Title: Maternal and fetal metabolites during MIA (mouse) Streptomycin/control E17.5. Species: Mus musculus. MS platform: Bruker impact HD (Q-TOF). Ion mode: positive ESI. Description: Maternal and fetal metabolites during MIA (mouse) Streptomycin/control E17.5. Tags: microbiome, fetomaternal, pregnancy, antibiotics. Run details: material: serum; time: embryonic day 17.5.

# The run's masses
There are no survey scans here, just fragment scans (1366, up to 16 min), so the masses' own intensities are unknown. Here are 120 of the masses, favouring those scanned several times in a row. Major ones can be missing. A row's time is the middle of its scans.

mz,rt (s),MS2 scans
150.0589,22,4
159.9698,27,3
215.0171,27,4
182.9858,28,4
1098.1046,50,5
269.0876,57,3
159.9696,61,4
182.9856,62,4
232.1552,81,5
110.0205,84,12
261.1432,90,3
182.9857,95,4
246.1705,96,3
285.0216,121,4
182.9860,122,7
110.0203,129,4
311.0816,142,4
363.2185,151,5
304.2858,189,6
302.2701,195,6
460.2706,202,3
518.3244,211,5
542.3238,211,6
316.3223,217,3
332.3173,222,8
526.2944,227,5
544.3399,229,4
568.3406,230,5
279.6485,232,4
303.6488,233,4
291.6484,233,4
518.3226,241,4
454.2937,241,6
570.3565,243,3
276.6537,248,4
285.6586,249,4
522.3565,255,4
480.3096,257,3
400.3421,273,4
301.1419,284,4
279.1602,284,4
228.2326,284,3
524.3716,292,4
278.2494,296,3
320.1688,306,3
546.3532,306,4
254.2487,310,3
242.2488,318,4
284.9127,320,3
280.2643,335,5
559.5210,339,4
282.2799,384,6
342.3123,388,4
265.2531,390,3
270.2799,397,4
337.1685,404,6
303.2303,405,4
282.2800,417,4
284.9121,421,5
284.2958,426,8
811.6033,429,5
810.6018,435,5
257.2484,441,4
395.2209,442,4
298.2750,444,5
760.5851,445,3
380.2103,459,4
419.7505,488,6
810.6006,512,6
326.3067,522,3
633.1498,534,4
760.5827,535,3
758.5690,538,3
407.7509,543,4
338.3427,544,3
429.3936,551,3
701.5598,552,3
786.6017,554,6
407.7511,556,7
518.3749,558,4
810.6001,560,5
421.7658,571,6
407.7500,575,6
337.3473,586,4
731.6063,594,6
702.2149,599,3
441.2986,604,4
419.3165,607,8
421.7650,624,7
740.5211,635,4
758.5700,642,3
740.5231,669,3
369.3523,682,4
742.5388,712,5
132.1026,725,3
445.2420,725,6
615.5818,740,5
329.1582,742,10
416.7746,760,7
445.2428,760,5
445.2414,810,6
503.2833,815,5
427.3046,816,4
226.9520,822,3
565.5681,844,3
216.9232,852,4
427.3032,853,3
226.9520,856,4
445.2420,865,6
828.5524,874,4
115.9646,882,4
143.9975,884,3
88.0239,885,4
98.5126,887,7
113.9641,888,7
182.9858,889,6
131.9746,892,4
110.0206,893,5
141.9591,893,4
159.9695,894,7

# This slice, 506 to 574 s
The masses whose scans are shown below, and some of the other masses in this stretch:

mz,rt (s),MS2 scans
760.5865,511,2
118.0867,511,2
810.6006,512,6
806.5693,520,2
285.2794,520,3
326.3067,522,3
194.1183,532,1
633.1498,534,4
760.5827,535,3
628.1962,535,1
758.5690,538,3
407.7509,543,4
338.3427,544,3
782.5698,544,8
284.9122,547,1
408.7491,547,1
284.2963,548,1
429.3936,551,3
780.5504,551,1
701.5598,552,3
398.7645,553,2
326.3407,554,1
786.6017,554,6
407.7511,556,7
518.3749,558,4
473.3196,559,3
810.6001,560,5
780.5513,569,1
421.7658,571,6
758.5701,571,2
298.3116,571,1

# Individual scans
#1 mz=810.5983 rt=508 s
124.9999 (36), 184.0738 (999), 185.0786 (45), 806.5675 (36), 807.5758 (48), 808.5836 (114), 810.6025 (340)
PC 38:4, C46H84NO8P, [M+H]+; phosphatidylcholine by its class-specific fragments.
Peak formulas, by exact mass:
184.0738 C5H15NO4P+
810.6025 C46H85NO8P+ precursor

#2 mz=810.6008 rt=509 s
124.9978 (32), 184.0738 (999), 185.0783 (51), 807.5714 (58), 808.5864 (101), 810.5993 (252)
phosphatidylcholine; PC 38:4; C46H84NO8P; [M+H]+. Sum composition; the individual chains are not resolved.
Peak formulas, by exact mass:
184.0738 C5H15NO4P+
810.5993 C46H85NO8P+ precursor

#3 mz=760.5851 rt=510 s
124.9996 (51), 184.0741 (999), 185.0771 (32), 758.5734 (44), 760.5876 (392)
phosphatidylcholine; PC 34:1; C42H82NO8P; [M+H]+.
Peak formulas, by exact mass:
124.9996 C2H6O4P+
184.0741 C5H15NO4P+
760.5876 C42H83NO8P+ precursor

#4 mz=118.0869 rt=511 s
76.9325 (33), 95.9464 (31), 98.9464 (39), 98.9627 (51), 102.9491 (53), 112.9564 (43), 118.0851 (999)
Tentative composition C5H12NO2+.

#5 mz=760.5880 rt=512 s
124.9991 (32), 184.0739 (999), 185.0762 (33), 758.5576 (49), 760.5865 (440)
phosphatidylcholine; PC 34:1; C42H82NO8P; [M+H]+. Only the total of carbons and double bonds is known.
Peak formulas, by exact mass:
184.0739 C5H15NO4P+
760.5865 C42H83NO8P+ precursor

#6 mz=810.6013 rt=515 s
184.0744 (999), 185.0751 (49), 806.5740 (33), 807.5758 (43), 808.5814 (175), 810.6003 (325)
Level 3: PC 38:4 | C46H84NO8P | [M+H]+.
Peak formulas, by exact mass:
184.0744 C5H15NO4P+
810.6003 C46H85NO8P+ precursor

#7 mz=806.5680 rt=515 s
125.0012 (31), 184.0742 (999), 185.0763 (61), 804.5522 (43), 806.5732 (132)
phosphatidylcholine; PC 38:6; C46H80NO8P; [M+H]+. Only the total of carbons and double bonds is known.
Peak formulas, by exact mass:
184.0742 C5H15NO4P+
806.5732 C46H81NO8P+ precursor

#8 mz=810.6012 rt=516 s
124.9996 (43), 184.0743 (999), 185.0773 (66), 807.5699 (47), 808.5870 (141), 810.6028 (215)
Fragments are those of a phosphatidylcholine. Mass fits PC 38:4, C46H84NO8P, as [M+H]+.
Peak formulas, by exact mass:
124.9996 C2H6O4P+
184.0743 C5H15NO4P+
810.6028 C46H85NO8P+ precursor

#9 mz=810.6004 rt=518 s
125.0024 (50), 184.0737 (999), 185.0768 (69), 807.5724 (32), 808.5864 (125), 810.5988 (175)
Level 3: PC 38:4 | C46H84NO8P | [M+H]+.
Peak formulas, by exact mass:
184.0737 C5H15NO4P+
810.5988 C46H85NO8P+ precursor

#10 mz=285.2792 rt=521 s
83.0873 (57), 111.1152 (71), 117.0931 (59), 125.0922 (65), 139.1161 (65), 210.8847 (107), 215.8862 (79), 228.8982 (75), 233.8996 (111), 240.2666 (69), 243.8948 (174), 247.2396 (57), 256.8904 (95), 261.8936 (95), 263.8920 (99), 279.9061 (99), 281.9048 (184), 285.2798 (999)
Tentative composition C18H37O2+.

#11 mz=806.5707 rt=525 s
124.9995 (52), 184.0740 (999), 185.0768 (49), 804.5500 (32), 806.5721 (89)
phosphatidylcholine; PC 38:6; C46H80NO8P; [M+H]+. Sum composition; the individual chains are not resolved.
Peak formulas, by exact mass:
124.9995 C2H6O4P+
184.0740 C5H15NO4P+
806.5721 C46H81NO8P+ precursor

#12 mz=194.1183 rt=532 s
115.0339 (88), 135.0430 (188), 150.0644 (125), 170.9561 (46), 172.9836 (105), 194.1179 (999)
Tentative composition C11H16NO2+.

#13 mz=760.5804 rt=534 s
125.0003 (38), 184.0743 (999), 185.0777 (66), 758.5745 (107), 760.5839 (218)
Likely formula C42H82NO8P ([M+H]+, ion C42H83NO8P+). Estimated probability 0.78. Likely class: Glycerophospholipids. A better scan would help confirm this.
Peak formulas, by exact mass:
184.0743 C5H15NO4P+
760.5839 C42H83NO8P+ precursor

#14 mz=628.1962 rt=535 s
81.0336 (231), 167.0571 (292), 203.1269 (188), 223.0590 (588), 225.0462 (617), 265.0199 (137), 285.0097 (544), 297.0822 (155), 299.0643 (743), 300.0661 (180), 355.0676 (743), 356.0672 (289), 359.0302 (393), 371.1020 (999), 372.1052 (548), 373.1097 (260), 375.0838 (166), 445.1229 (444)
Likely siloxane background ion. Estimated probability 0.95.

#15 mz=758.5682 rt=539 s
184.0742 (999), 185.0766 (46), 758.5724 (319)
A weak lead: PC 34:2, C42H80NO8P, [M+H]+. Estimated probability 0.54.
Peak formulas, by exact mass:
184.0742 C5H15NO4P+
758.5724 C42H81NO8P+ precursor

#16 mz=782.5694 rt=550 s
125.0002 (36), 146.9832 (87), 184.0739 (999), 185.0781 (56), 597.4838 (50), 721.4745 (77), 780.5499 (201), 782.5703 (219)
Tentative composition C44H81NO8P+. Estimated probability 0.70.
Peak formulas, by exact mass:
146.9832 C4H4O4P+
184.0739 C5H15NO4P+
597.4838 C32H70O7P+
782.5703 C44H81NO8P+ precursor

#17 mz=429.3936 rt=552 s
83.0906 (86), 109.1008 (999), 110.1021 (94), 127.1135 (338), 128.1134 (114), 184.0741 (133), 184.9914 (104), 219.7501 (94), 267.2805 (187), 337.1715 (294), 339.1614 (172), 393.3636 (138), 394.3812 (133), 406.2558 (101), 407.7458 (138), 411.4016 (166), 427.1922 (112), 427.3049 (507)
Tentative composition C26H53O4+. Much of the strong signal is not assigned to this ion.

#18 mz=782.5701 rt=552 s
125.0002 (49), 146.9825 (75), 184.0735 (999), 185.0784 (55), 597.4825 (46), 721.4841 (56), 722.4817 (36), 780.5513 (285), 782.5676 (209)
Tentative composition C44H81NO8P+. Estimated probability 0.70.
Peak formulas, by exact mass:
125.0002 C2H6O4P+
184.0735 C5H15NO4P+
597.4825 C32H70O7P+
782.5676 C44H81NO8P+ precursor

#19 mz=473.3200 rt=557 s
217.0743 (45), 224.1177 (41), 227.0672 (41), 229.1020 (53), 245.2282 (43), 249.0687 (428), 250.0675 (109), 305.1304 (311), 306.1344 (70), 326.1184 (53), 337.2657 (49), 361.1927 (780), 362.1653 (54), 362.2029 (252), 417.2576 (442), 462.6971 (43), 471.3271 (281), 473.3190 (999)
Likely formula C29H45O3P ([M+H]+, ion C29H46O3P+). Estimated probability 0.89. Likely class: Benzene and substituted derivatives.
Ranked candidates for C29H45O3P [M+H]+:
CC(C)(C)c1ccc(OP(C)(=O)Oc2ccc(C(C)(C)C)cc2C(C)(C)C)c(C(C)(C)C)c1: 25%
bis(2,4-ditert-butylphenyl) methyl phosphite, COP(Oc1ccc(C(C)(C)C)cc1C(C)(C)C)Oc1ccc(C(C)(C)C)cc1C(C)(C)C: 14%
Cc1cc(C(C)(C)C)c(OP(O)Oc2ccc(C(C)(C)C)cc2C(C)(C)C)c(C(C)(C)C)c1: 11%
none of these: 50%
Peak formulas, by exact mass:
229.1020 C18H13+
245.2282 C18H29+
305.1304 C17H22O3P+
361.1927 C21H30O3P+
417.2576 C25H38O3P+ (C4H8 lost)
473.3190 C29H46O3P+ precursor

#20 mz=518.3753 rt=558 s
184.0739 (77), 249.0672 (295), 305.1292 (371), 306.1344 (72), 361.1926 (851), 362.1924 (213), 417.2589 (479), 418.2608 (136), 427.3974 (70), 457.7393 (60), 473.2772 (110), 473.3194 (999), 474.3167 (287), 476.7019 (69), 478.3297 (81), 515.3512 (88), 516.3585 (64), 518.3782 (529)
Losses from the precursor: C2H7N to 473.3194. Formula candidates: C31H53NO3P+, score 0.08. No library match.

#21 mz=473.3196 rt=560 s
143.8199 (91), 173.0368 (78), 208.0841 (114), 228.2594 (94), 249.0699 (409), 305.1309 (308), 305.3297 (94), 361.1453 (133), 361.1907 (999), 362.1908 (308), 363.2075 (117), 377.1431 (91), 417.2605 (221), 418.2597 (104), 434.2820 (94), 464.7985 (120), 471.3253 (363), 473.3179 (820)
Ion formula C29H46O3P+; adduct and structure open. A better scan would help confirm this.

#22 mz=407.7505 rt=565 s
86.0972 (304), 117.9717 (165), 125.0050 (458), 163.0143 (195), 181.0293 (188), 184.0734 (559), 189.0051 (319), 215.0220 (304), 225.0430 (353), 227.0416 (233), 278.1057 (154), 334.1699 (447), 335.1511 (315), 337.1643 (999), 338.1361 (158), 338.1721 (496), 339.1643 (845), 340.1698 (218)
No formula scored well. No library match.

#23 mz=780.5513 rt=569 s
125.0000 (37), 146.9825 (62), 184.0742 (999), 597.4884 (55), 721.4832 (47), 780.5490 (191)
Tentative composition C42H80NNaO8P+. Estimated probability 0.62. Likely class: Glycerophospholipids.
Peak formulas, by exact mass:
146.9825 C2H5NaO4P+
721.4832 C39H71NaO8P+ (C3H9N lost)
780.5490 C42H80NNaO8P+ precursor

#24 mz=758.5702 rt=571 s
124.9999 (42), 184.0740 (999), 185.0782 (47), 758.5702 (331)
A weak lead: PC 34:2, C42H80NO8P, [M+H]+. Estimated probability 0.54.
Peak formulas, by exact mass:
124.9999 C2H6O4P+
184.0740 C5H15NO4P+
758.5702 C42H81NO8P+ precursor

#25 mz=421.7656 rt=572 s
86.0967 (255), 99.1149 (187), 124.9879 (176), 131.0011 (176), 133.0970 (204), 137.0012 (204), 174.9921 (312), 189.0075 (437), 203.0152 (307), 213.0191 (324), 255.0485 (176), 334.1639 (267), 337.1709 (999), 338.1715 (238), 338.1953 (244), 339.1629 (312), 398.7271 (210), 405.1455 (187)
No formula scored well. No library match.

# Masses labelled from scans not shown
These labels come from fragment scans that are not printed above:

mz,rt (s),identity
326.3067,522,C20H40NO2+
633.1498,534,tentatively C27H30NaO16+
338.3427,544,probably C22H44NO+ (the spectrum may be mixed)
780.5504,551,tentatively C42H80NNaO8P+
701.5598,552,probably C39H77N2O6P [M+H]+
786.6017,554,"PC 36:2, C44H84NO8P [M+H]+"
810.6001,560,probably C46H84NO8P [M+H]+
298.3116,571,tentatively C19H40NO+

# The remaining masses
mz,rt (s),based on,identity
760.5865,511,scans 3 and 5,"PC 34:1, C42H82NO8P [M+H]+"
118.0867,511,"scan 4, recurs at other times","tentatively C5H12NO2+ (perhaps background, or a peak's tail)"
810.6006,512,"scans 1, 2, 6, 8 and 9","PC 38:4, C46H84NO8P [M+H]+"
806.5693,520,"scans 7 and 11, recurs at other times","PC 38:6, C46H80NO8P [M+H]+ (perhaps background, or a peak's tail)"
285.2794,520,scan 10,tentatively C18H37O2+
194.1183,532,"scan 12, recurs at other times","tentatively C11H16NO2+ (perhaps background, or a peak's tail)"
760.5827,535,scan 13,probably C42H82NO8P [M+H]+
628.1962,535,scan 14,probably a siloxane background ion
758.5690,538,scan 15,"tentatively PC 34:2, C42H80NO8P [M+H]+"
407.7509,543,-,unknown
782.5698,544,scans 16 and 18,tentatively C44H81NO8P+
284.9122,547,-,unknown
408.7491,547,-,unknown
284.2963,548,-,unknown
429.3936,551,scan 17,tentatively C26H53O4+ (the spectrum may be mixed)
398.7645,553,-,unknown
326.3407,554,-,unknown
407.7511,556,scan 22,unknown
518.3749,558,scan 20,unknown
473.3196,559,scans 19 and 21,probably C29H45O3P [M+H]+
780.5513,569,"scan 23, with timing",probably [M+Na]+ of the molecule that gives 758.5701 (tentatively PC 34:2)
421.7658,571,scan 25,unknown
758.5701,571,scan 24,"tentatively PC 34:2, C42H80NO8P [M+H]+"

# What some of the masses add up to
- At 571 s, 2 masses probably come from one molecule, tentatively PC 34:2 (C42H80NO8P): 758.5701 [M+H]+ and 780.5513 [M+Na]+.